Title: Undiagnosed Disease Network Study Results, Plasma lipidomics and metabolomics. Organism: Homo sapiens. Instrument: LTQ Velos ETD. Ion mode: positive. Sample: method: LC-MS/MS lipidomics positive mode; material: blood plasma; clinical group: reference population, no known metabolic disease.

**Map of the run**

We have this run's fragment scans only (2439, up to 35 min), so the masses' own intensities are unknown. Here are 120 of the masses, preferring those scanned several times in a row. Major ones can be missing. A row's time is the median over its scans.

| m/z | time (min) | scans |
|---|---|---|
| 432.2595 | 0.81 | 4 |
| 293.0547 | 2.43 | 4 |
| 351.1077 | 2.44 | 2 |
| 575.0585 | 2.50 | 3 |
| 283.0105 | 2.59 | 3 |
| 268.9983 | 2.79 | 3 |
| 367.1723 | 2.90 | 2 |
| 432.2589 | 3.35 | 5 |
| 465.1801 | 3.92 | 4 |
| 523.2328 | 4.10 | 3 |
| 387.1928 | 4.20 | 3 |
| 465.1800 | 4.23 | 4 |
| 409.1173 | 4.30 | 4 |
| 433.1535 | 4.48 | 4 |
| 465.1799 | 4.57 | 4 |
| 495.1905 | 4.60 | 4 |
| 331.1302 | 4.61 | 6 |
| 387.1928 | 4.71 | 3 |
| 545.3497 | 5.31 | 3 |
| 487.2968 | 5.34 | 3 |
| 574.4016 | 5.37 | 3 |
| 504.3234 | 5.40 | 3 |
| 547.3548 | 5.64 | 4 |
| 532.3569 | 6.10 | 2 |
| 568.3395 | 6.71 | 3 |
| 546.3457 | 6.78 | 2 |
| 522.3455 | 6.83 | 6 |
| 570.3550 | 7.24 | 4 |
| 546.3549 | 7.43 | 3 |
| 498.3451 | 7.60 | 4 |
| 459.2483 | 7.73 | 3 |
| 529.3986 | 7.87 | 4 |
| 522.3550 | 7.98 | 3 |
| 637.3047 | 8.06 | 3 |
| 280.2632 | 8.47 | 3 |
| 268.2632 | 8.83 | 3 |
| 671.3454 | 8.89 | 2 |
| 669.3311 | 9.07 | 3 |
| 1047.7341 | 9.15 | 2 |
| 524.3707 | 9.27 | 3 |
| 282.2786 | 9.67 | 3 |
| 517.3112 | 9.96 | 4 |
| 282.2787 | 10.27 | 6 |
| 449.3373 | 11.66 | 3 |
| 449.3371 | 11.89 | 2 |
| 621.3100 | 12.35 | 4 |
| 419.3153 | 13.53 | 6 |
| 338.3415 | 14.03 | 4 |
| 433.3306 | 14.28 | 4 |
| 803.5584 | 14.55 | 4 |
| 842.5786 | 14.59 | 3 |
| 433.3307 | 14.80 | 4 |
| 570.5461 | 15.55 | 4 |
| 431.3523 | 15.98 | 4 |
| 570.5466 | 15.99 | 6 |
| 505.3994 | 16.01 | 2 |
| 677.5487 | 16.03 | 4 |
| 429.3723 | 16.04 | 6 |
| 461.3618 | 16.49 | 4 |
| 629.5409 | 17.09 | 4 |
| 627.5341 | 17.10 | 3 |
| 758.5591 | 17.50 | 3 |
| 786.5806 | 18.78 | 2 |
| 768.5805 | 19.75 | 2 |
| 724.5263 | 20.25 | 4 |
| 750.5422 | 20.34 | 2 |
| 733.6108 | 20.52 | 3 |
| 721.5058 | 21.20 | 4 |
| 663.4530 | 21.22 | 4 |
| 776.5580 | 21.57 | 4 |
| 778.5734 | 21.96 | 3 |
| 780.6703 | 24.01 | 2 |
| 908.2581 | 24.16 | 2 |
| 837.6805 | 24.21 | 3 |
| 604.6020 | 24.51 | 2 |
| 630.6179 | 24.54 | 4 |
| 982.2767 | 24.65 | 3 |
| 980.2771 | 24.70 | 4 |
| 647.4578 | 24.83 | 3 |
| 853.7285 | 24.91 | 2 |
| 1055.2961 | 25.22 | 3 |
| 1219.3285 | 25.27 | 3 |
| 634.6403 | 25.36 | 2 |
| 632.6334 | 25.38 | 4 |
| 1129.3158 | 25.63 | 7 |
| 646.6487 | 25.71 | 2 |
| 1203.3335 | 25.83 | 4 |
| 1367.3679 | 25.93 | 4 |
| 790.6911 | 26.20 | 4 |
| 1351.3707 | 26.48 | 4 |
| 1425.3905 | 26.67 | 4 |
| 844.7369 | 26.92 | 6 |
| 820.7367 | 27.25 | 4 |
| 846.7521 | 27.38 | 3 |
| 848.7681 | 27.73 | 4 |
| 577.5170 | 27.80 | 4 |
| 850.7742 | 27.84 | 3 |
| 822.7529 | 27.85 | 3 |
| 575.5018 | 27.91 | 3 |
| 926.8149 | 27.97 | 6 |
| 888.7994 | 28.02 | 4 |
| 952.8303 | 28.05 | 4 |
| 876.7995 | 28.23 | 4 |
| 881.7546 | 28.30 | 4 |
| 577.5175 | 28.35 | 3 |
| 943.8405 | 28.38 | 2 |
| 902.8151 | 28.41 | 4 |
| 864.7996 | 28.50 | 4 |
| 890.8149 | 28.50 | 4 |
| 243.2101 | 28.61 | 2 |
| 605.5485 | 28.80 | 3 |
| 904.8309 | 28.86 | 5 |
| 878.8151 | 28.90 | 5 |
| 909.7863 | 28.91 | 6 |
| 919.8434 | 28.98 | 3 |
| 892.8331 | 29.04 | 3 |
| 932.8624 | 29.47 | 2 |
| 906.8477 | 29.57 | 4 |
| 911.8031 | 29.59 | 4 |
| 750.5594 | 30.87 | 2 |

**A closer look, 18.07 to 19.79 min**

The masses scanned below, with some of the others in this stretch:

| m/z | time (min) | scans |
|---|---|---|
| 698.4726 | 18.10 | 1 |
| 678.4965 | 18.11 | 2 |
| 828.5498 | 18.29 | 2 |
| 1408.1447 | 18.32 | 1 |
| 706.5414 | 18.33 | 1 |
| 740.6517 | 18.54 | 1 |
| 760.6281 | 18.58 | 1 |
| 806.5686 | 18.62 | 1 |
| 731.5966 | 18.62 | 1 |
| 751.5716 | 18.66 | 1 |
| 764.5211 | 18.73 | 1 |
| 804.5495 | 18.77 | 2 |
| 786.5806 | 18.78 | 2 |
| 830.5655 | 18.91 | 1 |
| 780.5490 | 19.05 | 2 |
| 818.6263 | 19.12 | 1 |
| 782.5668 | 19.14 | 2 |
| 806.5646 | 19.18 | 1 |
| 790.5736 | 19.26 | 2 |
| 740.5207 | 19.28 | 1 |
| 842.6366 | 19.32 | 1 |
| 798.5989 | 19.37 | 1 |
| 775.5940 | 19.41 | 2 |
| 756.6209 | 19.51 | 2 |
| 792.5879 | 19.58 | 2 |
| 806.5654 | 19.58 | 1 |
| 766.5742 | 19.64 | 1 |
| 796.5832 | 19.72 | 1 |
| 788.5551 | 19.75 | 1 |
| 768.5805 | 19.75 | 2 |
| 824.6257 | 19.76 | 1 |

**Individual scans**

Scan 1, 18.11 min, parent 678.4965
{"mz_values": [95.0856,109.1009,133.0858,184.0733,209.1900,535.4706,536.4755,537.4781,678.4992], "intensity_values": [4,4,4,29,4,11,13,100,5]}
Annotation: Best ion formula, uncertain: C36H71NO8P+. What was isolated is the M+2 isotope of that ion. Estimated probability 0.67.

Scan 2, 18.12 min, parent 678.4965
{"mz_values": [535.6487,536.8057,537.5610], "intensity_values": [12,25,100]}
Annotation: Reads as inorganic or metal-containing ion. A better scan would help confirm this. Estimated probability 0.73.

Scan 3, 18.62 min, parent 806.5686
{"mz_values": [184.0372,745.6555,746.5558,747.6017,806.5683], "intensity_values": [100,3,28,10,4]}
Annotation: C46H81NO8P+; most likely C46H80NO8P as [M+H]+. No structure assigned. A better scan would help confirm this. Estimated probability 0.76.
Annotated peaks: 184.0372 C4H11NO5P+; 806.5683 C46H81NO8P+ precursor

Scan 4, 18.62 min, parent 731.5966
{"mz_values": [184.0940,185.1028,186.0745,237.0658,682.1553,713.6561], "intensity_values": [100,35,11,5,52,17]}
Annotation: Best ion formula, uncertain: C41H82N2O6P+. What was isolated is the M+2 isotope of that ion.

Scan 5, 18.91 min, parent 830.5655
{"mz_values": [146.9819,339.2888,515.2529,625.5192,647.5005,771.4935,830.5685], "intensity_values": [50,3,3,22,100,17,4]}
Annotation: C46H82NNaO8P+; most likely C46H82NO8P as [M+Na]+. No structure assigned. Estimated probability 0.78. Class: Glycerophospholipids.
Annotated peaks: 146.9819 C2H5NaO4P+; 625.5192 C41H69O4+; 771.4935 C43H73NaO8P+ loss of C3H9N; 830.5685 C46H82NNaO8P+ precursor

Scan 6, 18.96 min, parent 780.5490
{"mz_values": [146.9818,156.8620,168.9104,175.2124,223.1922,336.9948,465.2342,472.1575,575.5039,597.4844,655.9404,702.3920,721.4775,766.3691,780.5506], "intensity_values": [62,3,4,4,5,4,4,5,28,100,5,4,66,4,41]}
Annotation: C42H80NNaO8P+; most likely C42H80NO8P as [M+Na]+. No structure assigned. Estimated probability 0.82. Class: Glycerophospholipids.
Annotated peaks: 146.9818 C2H5NaO4P+; 575.5039 C37H67O4+; 721.4775 C39H71NaO8P+ loss of C3H9N; 780.5506 C42H80NNaO8P+ precursor

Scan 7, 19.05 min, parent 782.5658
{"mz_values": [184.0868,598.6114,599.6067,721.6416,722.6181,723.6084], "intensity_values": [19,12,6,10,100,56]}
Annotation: Best ion formula, uncertain: C44H81NO8P+. A better scan would help confirm this. Much of the strong signal is not assigned to this ion.

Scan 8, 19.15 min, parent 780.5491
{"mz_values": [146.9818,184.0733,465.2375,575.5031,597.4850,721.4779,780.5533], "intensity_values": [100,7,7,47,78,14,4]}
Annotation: C42H80NNaO8P+; most likely C42H80NO8P as [M+Na]+. No structure assigned. Estimated probability 0.83. Class: Glycerophospholipids.
Annotated peaks: 146.9818 C2H5NaO4P+; 465.2375 C23H39NaO6P+; 721.4779 C39H71NaO8P+ loss of C3H9N; 780.5533 C42H80NNaO8P+ precursor

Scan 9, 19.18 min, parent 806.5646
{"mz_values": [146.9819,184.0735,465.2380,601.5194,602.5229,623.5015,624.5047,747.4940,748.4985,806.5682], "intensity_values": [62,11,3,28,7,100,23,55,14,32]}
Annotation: Best ion formula, uncertain: C44H82NNaO8P+. Estimated probability 0.74. Class: Glycerophospholipids.
Annotated peaks: 146.9819 C2H5NaO4P+; 601.5194 C39H69O4+; 747.4940 C41H73NaO8P+ loss of C3H9N; 806.5682 C44H82NNaO8P+ precursor

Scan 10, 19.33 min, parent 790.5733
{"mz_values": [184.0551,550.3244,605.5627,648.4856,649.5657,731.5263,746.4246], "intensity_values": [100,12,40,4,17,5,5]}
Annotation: Best ion formula, uncertain: C46H81NO7P+. Much of the strong signal is not assigned to this ion.

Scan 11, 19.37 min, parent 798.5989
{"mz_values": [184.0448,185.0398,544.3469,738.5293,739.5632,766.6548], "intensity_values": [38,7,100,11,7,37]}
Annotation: Best ion formula, uncertain: C45H85NO8P+. A better scan would help confirm this.

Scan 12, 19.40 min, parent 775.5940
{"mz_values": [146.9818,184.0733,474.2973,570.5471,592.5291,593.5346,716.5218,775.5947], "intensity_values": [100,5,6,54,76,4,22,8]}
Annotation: Best ion formula, uncertain: C42H84N2O8P+. Estimated probability 0.78. Class: Glycerophospholipids. A better scan would help confirm this.
Annotated peaks: 184.0733 C5H15NO4P+; 474.2973 C24H45NO6P+; 570.5471 C35H72NO4+; 592.5291 C37H70NO4+; 716.5218 C39H75NO8P+ loss of C3H9N; 775.5947 C42H84N2O8P+ precursor

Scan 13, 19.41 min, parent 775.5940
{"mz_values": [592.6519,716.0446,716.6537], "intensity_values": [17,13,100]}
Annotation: Best ion formula, uncertain: C42H84N2O8P+. A better scan would help confirm this. Much of the strong signal is not assigned to this ion.

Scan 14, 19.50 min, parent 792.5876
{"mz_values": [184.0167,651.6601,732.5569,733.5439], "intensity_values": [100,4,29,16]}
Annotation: Probably PC 38:4, C46H84NO8P, as [M+H-H2O]+. A better scan would help confirm this. Estimated probability 0.77.
Annotated peaks: 184.0167 C7H7NO3P+

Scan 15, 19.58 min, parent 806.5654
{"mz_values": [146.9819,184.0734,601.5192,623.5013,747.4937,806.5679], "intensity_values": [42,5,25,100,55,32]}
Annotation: Probably PC 36:3, C44H82NO8P, as [M+Na]+. Estimated probability 0.84.
Annotated peaks: 146.9819 C2H5NaO4P+; 601.5192 C39H69O4+; 747.4937 C41H73NaO8P+ loss of C3H9N; 806.5679 C44H82NNaO8P+ precursor

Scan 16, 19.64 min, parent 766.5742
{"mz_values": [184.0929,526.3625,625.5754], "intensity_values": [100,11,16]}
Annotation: Composition C44H81NO7P+; not identified further. A better scan would help confirm this.

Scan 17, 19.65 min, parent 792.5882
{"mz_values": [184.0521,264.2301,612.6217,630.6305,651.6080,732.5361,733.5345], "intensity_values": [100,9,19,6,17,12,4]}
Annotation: Probably PC 38:4, C46H84NO8P, as [M+H-H2O]+. Estimated probability 0.72.
Annotated peaks: 612.6217 C43H80O+•; 651.6080 C45H79O2+

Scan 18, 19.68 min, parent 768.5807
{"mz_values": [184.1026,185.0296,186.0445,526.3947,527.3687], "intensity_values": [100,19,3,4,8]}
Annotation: Best ion formula, uncertain: C44H81NO7P+. What was isolated is the M+2 isotope of that ion.

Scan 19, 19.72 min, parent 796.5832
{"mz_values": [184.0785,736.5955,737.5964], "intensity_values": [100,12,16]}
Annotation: Best ion formula, uncertain: C45H83NO8P+. Much of the strong signal is not assigned to this ion.

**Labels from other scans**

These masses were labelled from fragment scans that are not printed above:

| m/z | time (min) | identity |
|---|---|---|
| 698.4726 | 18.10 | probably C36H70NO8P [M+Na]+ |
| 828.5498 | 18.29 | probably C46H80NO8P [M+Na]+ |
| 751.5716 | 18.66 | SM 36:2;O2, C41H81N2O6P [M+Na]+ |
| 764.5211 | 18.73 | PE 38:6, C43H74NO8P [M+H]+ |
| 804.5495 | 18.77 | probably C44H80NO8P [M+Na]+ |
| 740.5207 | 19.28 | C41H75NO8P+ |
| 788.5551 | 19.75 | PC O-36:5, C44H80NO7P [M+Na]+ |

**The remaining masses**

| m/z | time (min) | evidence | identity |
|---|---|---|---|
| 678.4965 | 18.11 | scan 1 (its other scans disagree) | perhaps an isotope peak of C36H71NO8P+ |
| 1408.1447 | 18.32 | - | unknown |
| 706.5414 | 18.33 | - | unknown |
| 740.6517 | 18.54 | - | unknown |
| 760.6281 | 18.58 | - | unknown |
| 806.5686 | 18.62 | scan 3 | probably C46H80NO8P [M+H]+ |
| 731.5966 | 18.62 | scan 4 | perhaps an isotope peak of C41H82N2O6P+ |
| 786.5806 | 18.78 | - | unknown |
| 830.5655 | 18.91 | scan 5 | probably C46H82NO8P [M+Na]+ |
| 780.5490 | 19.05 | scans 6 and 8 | probably C42H80NO8P [M+Na]+ |
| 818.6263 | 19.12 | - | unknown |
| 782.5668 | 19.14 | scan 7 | tentatively C44H81NO8P+ (the spectrum may be mixed) |
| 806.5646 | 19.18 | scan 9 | tentatively C44H82NNaO8P+ |
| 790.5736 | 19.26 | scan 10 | tentatively C46H81NO7P+ (the spectrum may be mixed) |
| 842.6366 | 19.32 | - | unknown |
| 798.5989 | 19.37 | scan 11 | tentatively C45H85NO8P+ |
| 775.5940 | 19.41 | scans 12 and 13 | tentatively C42H84N2O8P+ |
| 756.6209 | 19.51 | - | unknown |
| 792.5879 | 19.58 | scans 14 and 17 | likely PC 38:4, C46H84NO8P [M+H-H2O]+ |
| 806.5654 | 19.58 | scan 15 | likely PC 36:3, C44H82NO8P [M+Na]+ |
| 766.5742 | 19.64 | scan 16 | probably C44H81NO7P+ |
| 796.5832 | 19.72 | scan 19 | tentatively C45H83NO8P+ (the spectrum may be mixed) |
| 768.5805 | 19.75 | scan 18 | perhaps an isotope peak of C44H81NO7P+ |
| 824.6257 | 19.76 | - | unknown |